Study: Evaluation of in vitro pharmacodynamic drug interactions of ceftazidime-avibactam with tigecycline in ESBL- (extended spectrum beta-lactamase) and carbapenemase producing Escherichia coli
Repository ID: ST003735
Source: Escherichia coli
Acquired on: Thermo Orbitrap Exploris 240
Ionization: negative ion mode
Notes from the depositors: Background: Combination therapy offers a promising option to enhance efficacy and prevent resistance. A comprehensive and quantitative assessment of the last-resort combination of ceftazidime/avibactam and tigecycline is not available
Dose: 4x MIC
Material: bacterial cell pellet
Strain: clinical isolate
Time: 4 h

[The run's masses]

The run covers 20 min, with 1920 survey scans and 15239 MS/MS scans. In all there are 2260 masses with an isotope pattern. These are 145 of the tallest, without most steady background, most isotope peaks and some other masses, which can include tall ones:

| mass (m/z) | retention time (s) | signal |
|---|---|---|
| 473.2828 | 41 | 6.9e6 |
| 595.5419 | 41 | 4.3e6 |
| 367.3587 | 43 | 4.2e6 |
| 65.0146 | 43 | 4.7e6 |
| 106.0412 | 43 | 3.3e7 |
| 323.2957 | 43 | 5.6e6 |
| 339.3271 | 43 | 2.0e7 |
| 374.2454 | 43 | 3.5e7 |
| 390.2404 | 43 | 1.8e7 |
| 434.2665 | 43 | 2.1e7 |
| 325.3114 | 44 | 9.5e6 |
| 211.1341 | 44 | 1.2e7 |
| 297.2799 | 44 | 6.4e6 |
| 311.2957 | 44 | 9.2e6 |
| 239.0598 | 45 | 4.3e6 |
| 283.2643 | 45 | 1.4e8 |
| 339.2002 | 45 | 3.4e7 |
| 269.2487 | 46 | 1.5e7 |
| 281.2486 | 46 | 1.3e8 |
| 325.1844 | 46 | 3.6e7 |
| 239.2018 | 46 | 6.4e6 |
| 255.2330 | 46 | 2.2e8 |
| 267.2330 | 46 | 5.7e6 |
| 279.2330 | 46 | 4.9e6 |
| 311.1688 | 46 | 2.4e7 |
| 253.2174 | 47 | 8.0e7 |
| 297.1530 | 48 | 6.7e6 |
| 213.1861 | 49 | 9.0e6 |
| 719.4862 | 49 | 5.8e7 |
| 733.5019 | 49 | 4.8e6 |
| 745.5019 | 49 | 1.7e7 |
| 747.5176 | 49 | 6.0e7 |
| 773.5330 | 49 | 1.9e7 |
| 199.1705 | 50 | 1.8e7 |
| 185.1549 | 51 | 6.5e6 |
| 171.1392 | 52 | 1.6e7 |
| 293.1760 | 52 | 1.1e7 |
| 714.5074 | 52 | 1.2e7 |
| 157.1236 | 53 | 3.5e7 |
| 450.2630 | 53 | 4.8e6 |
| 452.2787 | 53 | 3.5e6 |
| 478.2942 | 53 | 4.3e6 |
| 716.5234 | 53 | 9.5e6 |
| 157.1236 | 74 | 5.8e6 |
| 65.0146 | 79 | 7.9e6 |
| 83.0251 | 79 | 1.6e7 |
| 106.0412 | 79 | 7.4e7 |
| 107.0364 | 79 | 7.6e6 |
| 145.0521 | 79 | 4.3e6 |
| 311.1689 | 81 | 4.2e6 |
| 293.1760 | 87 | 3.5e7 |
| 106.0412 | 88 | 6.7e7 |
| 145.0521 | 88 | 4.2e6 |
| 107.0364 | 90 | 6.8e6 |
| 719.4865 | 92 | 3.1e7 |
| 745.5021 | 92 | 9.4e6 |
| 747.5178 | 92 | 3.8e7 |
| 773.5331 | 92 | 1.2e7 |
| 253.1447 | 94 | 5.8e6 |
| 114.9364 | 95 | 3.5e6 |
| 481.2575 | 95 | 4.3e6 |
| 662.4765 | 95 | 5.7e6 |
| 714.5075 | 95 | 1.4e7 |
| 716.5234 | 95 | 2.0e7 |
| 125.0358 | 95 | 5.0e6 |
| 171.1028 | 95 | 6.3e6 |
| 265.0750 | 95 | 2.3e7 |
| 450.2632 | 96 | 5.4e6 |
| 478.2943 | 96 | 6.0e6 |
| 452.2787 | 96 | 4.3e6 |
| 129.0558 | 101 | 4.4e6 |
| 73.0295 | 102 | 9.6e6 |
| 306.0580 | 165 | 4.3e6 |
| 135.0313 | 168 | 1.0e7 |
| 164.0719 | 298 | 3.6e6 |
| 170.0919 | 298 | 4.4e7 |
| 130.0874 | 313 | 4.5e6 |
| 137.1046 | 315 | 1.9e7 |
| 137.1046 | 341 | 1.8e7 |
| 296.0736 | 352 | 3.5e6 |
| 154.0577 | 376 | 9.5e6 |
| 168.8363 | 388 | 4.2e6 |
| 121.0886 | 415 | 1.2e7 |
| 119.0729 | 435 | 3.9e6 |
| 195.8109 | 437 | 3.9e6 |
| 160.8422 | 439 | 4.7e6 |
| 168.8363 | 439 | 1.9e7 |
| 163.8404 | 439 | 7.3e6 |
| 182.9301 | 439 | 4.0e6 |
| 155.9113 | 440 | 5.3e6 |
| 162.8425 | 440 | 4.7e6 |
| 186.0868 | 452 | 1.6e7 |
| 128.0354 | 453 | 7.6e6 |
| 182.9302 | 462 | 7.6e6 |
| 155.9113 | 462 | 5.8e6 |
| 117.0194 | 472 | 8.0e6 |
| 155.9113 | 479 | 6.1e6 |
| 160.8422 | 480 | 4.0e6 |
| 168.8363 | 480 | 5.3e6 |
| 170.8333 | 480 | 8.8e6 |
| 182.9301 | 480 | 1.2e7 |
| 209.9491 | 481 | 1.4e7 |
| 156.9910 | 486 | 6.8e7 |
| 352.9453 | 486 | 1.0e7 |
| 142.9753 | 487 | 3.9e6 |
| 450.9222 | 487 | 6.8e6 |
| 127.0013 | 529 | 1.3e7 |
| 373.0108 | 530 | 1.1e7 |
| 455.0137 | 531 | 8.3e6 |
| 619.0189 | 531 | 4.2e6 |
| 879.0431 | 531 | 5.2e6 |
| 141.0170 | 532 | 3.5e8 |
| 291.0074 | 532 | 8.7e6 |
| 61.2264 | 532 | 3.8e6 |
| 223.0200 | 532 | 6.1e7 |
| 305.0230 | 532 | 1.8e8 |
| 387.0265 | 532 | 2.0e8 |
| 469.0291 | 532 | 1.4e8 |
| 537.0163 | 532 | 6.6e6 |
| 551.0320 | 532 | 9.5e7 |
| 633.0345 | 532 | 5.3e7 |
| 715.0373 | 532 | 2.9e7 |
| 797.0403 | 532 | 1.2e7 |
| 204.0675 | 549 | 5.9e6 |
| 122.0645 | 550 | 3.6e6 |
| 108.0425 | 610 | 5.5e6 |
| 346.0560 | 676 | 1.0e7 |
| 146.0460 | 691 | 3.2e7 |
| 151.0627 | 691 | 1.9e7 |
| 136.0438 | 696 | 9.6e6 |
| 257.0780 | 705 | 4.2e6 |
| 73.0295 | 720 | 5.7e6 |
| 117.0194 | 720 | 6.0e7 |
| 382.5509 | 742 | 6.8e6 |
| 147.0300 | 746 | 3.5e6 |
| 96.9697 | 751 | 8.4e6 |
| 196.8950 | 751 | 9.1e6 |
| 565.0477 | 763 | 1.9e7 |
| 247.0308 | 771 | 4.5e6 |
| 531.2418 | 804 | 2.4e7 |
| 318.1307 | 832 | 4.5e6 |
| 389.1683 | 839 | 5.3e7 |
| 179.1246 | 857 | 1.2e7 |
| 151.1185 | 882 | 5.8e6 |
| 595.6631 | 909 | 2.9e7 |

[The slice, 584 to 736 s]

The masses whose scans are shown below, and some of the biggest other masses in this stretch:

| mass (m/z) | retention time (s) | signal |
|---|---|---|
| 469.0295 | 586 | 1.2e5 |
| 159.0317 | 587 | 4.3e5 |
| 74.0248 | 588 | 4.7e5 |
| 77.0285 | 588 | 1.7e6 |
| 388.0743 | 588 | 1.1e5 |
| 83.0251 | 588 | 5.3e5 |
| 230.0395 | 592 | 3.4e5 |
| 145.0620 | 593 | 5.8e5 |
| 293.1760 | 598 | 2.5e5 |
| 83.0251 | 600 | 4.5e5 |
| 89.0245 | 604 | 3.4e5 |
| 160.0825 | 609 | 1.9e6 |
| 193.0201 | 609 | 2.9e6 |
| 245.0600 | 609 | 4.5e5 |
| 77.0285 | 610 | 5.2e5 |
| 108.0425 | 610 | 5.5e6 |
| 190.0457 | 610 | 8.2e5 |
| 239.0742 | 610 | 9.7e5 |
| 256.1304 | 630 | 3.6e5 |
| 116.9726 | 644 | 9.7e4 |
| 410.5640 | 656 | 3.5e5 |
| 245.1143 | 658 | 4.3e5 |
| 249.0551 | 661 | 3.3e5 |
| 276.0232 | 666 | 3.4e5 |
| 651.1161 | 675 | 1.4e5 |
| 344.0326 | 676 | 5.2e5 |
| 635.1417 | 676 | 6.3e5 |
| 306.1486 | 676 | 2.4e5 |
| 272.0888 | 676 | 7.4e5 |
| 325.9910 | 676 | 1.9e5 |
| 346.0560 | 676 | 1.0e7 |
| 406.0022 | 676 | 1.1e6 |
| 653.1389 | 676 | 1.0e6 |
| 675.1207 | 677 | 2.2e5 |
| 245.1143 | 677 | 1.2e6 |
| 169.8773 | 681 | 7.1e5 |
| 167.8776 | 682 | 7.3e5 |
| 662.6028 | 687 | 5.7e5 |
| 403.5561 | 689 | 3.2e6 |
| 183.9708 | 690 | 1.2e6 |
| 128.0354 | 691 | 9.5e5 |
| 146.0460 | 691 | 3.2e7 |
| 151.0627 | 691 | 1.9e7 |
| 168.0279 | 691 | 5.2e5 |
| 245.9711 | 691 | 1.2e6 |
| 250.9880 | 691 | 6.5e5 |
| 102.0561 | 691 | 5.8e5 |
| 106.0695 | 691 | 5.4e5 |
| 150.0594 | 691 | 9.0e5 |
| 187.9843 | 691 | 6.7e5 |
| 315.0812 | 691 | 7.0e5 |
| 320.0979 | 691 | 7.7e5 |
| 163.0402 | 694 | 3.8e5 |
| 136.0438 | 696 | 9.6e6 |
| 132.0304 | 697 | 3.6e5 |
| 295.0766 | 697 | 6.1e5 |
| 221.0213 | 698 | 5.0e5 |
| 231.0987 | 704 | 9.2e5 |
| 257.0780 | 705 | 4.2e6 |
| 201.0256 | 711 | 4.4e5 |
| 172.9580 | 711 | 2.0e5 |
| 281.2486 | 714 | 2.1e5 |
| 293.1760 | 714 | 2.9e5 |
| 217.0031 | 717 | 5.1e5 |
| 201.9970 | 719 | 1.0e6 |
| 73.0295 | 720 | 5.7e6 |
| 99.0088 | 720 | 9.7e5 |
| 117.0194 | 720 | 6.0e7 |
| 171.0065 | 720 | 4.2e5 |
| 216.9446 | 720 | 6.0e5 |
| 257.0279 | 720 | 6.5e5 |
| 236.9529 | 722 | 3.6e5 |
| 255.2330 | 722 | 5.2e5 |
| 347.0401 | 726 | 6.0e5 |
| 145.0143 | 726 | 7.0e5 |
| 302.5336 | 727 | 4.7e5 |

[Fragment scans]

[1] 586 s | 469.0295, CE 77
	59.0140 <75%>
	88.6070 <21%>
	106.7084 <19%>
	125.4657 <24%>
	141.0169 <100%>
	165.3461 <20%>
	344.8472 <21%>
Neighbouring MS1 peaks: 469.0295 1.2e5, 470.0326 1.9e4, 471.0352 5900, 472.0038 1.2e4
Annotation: Probably not a sample metabolite as such: salt cluster ion, C12H18O12Na5-. A better scan would help confirm this. Confidence 0.90.

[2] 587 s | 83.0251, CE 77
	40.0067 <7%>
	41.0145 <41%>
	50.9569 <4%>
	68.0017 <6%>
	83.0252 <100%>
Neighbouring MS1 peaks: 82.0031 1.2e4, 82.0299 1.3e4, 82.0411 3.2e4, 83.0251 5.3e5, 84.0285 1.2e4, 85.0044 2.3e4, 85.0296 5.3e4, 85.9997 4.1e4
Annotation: C3H3N2O-; most likely C3H4N2O as [M-H]-. No structure assigned. Confidence 0.99.
Fragment ions:
68.0017 = C2N2O-•
83.0252 = precursor
Ranked candidates for C3H4N2O [M-H]-:
43% N-cyanoacetamide, CC(=O)NC#N
57% something else

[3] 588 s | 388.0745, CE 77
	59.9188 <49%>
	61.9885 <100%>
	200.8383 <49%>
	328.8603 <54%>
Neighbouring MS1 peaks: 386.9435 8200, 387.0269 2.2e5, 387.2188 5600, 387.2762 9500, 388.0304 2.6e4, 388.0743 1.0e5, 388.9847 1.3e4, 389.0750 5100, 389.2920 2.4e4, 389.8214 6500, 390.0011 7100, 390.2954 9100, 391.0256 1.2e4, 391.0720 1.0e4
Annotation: Likely inorganic or metal-containing ion. Confidence 0.65.

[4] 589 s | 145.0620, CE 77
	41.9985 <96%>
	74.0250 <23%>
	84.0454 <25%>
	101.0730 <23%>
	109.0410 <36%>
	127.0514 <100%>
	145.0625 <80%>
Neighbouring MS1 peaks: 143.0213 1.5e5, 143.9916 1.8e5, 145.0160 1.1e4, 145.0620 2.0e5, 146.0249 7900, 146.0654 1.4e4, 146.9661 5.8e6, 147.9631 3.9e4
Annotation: Formula C5H10N2O3, ion [M-H]-. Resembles Glutamine (N=C(O)CCC(N)C(=O)O) but not peak for peak; possibly an isomer. Class: Carboxylic acids and derivatives.
Fragment ions:
41.9985 = CNO-
74.0250 = C2H4NO2- (loss of C3H5NO)
84.0454 = C4H6NO- (loss of CH3NO2)
101.0730 = C4H9N2O- (loss of CO2)
109.0410 = C5H5N2O- (loss of 2 H2O)
127.0514 = C5H7N2O2- (loss of H2O)
145.0625 = precursor

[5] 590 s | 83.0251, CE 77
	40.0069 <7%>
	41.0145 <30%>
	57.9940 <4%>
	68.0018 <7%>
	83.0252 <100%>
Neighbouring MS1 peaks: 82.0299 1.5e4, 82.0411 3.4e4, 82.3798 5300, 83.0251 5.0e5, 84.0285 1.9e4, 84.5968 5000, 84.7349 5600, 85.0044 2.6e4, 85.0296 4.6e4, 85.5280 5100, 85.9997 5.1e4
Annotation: C3H3N2O-; most likely C3H4N2O as [M-H]-. No structure assigned. Confidence 0.99.
Fragment ions:
68.0018 = C2N2O-•
83.0252 = precursor
Ranked candidates for C3H4N2O [M-H]-:
43% N-cyanoacetamide, CC(=O)NC#N
57% something else

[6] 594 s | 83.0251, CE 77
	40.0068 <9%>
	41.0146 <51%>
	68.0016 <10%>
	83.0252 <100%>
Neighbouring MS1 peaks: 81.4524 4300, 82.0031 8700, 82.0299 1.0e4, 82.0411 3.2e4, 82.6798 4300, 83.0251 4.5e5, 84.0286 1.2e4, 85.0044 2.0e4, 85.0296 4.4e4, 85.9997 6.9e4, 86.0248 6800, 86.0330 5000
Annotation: C3H3N2O-; most likely C3H4N2O as [M-H]-. No structure assigned. Confidence 0.99.
Fragment ions:
68.0016 = C2N2O-•
83.0252 = precursor
Ranked candidates for C3H4N2O [M-H]-:
43% N-cyanoacetamide, CC(=O)NC#N
57% something else

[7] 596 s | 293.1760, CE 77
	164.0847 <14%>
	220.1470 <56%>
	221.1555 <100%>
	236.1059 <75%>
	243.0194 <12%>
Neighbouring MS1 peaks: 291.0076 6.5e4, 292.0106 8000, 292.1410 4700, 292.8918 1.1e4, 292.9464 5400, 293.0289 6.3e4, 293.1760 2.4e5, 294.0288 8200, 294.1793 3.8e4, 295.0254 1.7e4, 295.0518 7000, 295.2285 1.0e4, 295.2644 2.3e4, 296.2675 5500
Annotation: Formula only (level 4): ion C17H25O4-; adduct uncertain.
Fragment ions:
164.0847 = C10H12O2-•
220.1470 = C14H20O2-•
221.1555 = C14H21O2- (loss of C3H4O2)
236.1059 = C13H16O4-•

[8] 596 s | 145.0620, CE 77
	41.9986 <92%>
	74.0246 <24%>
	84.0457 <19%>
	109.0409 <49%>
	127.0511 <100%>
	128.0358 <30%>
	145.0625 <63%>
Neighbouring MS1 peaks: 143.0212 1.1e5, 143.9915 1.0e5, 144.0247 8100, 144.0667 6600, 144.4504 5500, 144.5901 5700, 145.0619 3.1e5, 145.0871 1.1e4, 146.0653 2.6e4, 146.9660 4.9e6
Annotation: C5H10N2O3, seen as [M-H]-; assigned to Glutamine, NC(=O)CCC(N)C(=O)O. Confidence 0.92. Likely class: Carboxylic acids and derivatives.
Fragment ions:
41.9986 = CNO- cyanate
74.0246 = C2H4NO2- glycinate
84.0457 = C4H6NO- (loss of CH3NO2)
109.0409 = C5H5N2O- (loss of 2 H2O)
127.0511 = C5H7N2O2- (loss of H2O)
128.0358 = C5H6NO3- (loss of NH3)
145.0625 = precursor
Ranked candidates for C5H10N2O3 [M-H]-:
92% Glutamine, NC(=O)CCC(N)C(=O)O
8% something else

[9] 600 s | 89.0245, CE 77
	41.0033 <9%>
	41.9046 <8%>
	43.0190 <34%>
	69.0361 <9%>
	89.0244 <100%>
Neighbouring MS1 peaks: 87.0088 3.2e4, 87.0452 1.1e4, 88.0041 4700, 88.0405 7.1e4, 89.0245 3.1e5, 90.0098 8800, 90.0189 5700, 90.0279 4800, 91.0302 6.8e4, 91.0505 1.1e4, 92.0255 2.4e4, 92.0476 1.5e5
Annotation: The ion is C3H5O3-. Confidence 1.00.
Fragment ions:
41.0033 = C2HO- (loss of CH4O2)
43.0190 = C2H3O- (loss of CH2O2)
89.0244 = precursor

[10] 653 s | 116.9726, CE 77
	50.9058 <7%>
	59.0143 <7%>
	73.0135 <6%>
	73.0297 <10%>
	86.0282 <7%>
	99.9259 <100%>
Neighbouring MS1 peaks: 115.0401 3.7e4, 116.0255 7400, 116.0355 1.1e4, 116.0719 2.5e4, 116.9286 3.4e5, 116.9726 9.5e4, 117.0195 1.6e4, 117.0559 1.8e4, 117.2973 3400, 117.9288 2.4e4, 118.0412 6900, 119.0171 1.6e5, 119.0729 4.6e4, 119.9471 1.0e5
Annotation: No formula scored well. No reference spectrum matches. The spectrum may be mixed.

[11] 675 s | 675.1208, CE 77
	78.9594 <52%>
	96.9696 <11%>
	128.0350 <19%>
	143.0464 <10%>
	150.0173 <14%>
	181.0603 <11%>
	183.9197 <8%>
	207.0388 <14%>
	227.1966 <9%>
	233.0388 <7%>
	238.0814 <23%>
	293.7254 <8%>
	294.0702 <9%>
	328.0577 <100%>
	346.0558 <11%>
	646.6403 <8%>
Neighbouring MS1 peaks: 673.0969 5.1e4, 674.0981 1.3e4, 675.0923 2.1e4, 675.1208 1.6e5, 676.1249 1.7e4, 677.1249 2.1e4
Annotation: No formula scored well. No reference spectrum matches.

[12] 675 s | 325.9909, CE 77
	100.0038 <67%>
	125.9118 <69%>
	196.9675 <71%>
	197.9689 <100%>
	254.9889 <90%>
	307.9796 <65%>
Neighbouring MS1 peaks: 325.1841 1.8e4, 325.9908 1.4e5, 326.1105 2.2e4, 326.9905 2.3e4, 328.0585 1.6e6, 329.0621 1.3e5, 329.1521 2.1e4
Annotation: Likely inorganic or metal-containing ion. Confidence 0.80.

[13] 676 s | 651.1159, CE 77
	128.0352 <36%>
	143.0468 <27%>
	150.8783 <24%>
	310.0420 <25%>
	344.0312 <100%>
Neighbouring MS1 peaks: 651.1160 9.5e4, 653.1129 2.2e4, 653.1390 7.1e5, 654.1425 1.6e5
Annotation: Tentative formulas, best first: C23H27N2O20- 0.09. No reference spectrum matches.

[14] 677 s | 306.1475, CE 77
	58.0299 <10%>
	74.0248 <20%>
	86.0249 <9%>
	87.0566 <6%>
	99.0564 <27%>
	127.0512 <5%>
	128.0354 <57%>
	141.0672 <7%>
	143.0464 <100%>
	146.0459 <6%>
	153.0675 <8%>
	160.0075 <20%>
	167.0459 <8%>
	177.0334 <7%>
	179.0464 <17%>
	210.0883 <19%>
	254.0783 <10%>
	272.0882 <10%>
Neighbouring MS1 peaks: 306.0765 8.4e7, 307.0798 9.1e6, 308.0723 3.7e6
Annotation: No formula scored well. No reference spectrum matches. The spectrum may be mixed.

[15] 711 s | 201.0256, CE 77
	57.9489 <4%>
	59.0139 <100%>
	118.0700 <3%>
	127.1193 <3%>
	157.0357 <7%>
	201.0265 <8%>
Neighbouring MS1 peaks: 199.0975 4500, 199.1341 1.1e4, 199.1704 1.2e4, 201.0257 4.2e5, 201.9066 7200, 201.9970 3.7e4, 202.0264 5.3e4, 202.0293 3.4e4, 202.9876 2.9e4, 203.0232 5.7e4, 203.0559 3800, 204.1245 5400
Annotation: Tentative formulas, best first: C5H13O4S2- 0.09. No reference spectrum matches.

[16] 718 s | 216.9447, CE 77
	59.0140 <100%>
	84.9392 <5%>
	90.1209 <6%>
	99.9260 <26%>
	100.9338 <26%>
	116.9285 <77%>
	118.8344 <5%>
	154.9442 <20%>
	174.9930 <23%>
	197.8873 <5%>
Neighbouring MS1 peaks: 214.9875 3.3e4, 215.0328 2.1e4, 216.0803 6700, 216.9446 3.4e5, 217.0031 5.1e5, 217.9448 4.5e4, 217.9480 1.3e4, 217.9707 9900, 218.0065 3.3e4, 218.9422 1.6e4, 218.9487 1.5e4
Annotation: Likely inorganic or metal-containing ion. Confidence 0.80. The spectrum may be mixed.

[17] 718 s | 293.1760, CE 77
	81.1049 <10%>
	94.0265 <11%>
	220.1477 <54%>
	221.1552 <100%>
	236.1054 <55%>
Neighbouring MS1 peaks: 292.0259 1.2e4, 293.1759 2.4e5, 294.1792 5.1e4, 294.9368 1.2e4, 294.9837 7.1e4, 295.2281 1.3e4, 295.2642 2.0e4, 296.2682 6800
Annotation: Tentative formulas, best first: C17H25O4- 0.89. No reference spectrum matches.

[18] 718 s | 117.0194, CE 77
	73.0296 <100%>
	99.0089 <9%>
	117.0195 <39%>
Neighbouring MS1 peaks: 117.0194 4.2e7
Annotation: Tentatively Succinic acid, O=C(O)CCC(=O)O or a related isomer (C4H6O4, [M-H]-). Confidence 0.62.
Fragment ions:
73.0296 = C3H5O2- (loss of CO2)
99.0089 = C4H3O3- (loss of H2O)
117.0195 = precursor
Ranked candidates for C4H6O4 [M-H]-:
44% Succinic acid, O=C(O)CCC(=O)O
56% something else

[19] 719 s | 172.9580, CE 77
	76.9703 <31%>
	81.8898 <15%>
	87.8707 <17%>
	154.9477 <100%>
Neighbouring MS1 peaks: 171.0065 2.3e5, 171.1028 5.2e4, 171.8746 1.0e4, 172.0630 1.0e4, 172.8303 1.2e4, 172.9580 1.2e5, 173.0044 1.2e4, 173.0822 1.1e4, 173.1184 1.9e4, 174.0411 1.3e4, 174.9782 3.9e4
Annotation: Likely inorganic or metal-containing ion. Confidence 0.65.

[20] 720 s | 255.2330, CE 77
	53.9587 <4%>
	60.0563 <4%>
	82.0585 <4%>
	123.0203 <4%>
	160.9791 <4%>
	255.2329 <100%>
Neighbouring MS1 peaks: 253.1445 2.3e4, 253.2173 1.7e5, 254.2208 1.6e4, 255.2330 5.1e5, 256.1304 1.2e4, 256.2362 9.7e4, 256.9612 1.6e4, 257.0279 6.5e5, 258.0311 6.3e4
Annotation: Ion formula probably C16H31O2-.

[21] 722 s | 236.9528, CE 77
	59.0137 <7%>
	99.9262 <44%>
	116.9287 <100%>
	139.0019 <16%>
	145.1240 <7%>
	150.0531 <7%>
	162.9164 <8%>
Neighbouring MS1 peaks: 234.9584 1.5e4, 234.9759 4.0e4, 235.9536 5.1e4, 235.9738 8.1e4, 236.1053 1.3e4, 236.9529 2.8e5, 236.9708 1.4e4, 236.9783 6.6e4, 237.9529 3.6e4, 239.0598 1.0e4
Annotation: No formula scored well. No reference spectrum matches.

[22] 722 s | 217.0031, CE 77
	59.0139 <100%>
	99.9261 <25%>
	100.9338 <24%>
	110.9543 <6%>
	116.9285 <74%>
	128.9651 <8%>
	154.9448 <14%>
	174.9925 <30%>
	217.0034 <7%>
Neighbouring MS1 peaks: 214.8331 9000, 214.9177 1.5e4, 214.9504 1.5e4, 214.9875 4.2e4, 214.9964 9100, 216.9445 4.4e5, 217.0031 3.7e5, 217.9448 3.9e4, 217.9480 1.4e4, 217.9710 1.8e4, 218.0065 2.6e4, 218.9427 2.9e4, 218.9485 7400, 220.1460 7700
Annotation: Losses from the precursor: C2H2O to 174.9925. No formula scored well. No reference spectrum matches. The spectrum may be mixed.

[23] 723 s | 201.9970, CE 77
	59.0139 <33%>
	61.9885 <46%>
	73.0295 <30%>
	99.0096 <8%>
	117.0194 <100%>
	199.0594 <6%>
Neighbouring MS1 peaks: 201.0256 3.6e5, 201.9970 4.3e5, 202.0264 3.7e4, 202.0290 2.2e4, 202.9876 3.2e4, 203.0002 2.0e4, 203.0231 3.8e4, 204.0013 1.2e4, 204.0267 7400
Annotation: No formula scored well. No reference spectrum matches.

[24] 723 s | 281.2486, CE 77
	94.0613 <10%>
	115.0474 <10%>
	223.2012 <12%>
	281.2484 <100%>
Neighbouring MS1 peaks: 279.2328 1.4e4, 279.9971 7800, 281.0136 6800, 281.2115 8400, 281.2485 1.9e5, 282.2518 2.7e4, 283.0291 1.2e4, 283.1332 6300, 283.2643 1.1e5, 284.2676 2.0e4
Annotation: The ion is C18H33O2-.

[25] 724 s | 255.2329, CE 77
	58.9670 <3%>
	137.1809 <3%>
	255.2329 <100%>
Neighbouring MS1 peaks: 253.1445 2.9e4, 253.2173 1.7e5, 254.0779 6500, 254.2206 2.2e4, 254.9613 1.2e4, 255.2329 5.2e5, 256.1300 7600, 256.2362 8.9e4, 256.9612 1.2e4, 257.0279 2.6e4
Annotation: Ion formula probably C16H31O2-. A better scan would help confirm this.

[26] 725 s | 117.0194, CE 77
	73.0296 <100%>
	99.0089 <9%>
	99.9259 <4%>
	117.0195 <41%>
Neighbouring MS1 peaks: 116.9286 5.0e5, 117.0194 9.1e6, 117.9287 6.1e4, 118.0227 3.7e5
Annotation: Tentatively Succinic acid, O=C(O)CCC(=O)O (C4H6O4, [M-H]-). Confidence 0.59.
Fragment ions:
73.0296 = C3H5O2- (loss of CO2)
99.0089 = C4H3O3- (loss of H2O)
117.0195 = precursor
Ranked candidates for C4H6O4 [M-H]-:
59% Succinic acid, O=C(O)CCC(=O)O
41% something else

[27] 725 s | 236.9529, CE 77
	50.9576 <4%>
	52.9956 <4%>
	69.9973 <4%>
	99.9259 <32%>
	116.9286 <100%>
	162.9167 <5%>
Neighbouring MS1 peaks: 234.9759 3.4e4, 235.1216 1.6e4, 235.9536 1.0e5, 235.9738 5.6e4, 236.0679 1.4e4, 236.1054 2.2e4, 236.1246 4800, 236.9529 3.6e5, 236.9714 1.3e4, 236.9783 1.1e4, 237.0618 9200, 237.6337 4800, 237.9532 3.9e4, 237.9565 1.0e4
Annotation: Likely metal adduct ion. Confidence 0.53.

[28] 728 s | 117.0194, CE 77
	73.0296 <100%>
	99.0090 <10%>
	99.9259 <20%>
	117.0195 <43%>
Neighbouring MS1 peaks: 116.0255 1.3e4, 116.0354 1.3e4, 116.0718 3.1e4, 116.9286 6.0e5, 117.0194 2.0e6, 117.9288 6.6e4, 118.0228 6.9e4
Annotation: Tentatively Succinic acid, O=C(O)CCC(=O)O (C4H6O4, [M-H]-). Confidence 0.60.
Fragment ions:
73.0296 = C3H5O2- (loss of CO2)
99.0090 = C4H3O3- (loss of H2O)
117.0195 = precursor
Ranked candidates for C4H6O4 [M-H]-:
60% Succinic acid, O=C(O)CCC(=O)O
40% something else

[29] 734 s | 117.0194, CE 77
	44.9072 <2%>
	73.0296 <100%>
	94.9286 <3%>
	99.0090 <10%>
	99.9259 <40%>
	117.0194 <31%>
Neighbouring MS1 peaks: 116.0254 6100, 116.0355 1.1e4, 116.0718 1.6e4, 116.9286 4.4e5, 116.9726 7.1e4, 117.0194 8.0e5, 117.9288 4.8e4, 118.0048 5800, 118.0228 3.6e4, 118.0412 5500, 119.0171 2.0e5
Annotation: Tentatively Succinic acid, O=C(O)CCC(=O)O (C4H6O4, [M-H]-). Confidence 0.60.
Fragment ions:
73.0296 = C3H5O2- (loss of CO2)
99.0090 = C4H3O3- (loss of H2O)
117.0194 = precursor
Ranked candidates for C4H6O4 [M-H]-:
60% Succinic acid, O=C(O)CCC(=O)O
40% something else

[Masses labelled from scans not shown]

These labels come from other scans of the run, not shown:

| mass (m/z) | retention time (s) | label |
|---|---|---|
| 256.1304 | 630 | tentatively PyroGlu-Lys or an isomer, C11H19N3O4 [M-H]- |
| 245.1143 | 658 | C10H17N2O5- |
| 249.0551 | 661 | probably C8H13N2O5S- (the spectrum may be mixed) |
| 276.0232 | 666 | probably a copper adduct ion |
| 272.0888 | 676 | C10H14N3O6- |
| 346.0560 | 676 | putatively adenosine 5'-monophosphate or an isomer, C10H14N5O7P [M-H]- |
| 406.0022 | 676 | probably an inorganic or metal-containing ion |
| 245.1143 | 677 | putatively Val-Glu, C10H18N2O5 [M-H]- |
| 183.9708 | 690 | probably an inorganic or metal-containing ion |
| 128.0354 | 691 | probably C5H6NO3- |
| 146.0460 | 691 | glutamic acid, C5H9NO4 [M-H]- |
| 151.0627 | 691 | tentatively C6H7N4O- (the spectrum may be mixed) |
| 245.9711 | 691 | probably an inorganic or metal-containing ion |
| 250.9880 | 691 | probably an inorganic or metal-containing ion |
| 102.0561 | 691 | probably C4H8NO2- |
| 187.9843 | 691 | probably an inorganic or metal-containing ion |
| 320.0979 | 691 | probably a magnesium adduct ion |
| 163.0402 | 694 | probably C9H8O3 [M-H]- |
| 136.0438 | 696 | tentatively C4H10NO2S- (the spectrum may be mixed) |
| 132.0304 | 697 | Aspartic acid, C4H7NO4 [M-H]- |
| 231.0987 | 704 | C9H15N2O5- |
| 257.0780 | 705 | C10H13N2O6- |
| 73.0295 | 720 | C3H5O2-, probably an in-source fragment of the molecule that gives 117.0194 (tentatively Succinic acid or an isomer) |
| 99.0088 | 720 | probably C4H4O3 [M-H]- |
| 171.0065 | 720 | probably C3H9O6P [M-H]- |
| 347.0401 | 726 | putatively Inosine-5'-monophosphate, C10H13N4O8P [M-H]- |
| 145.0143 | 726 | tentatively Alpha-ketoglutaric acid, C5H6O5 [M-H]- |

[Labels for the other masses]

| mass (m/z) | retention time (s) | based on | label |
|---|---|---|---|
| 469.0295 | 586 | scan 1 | probably a salt cluster ion |
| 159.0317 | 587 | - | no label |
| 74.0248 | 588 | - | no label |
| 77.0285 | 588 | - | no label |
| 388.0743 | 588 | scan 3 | probably an inorganic or metal-containing ion |
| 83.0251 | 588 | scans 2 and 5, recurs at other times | probably C3H4N2O [M-H]- (perhaps background, or a peak's tail) |
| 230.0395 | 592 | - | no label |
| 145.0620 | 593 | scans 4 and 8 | Glutamine, C5H10N2O3 [M-H]- |
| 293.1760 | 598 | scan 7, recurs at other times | C17H25O4- (perhaps background, or a peak's tail) |
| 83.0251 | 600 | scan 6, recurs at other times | probably C3H4N2O [M-H]- (perhaps background, or a peak's tail) |
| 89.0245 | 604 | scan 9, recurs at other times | C3H5O3- (perhaps background, or a peak's tail) |
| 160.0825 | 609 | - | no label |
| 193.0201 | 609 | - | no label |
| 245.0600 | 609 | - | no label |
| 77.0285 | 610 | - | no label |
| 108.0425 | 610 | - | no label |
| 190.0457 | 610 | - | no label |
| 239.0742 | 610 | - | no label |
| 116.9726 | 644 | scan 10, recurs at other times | no label (perhaps background, or a peak's tail) |
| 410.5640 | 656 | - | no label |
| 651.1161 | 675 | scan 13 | no label |
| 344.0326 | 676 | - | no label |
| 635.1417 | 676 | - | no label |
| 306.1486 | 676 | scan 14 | no label |
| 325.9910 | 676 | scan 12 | probably an inorganic or metal-containing ion |
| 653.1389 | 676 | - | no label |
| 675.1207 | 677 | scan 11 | no label |
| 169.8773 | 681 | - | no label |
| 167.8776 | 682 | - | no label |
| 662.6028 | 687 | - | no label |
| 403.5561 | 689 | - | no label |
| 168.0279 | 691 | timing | probably [M+Na-2H]- of the molecule that gives 146.0460 (glutamic acid) |
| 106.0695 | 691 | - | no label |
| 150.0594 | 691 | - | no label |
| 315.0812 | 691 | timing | probably [2M+Na-2H]- of the molecule that gives 146.0460 (glutamic acid) |
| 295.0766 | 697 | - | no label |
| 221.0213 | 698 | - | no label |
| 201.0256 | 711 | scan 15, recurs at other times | no label (perhaps background, or a peak's tail) |
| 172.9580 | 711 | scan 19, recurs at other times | probably an inorganic or metal-containing ion (perhaps background, or a peak's tail) |
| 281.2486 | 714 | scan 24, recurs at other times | probably C18H33O2- (perhaps background, or a peak's tail) |
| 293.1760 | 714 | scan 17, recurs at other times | no label (perhaps background, or a peak's tail) |
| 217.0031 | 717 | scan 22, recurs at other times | no label (perhaps background, or a peak's tail) |
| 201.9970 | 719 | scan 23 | no label |
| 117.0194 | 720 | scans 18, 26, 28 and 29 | tentatively Succinic acid or an isomer, C4H6O4 [M-H]- |
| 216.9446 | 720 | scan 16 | probably an inorganic or metal-containing ion |
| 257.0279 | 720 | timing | probably [2M+Na-2H]- of the molecule that gives 117.0194 (tentatively Succinic acid or an isomer) |
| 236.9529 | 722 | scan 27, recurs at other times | probably a metal adduct ion (perhaps background, or a peak's tail) |
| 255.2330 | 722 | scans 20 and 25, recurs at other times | tentatively C16H31O2- (perhaps background, or a peak's tail) |
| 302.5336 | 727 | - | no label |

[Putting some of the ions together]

- At 691 s, 3 masses probably come from one molecule, glutamic acid (C5H9NO4): 146.0460 [M-H]-, 168.0279 [M+Na-2H]- and 315.0812 [2M+Na-2H]-.
- At 720 s, 3 masses probably come from one molecule, tentatively Succinic acid or an isomer (C4H6O4): 117.0194 [M-H]-, 257.0279 [2M+Na-2H]- and 73.0295 fragment.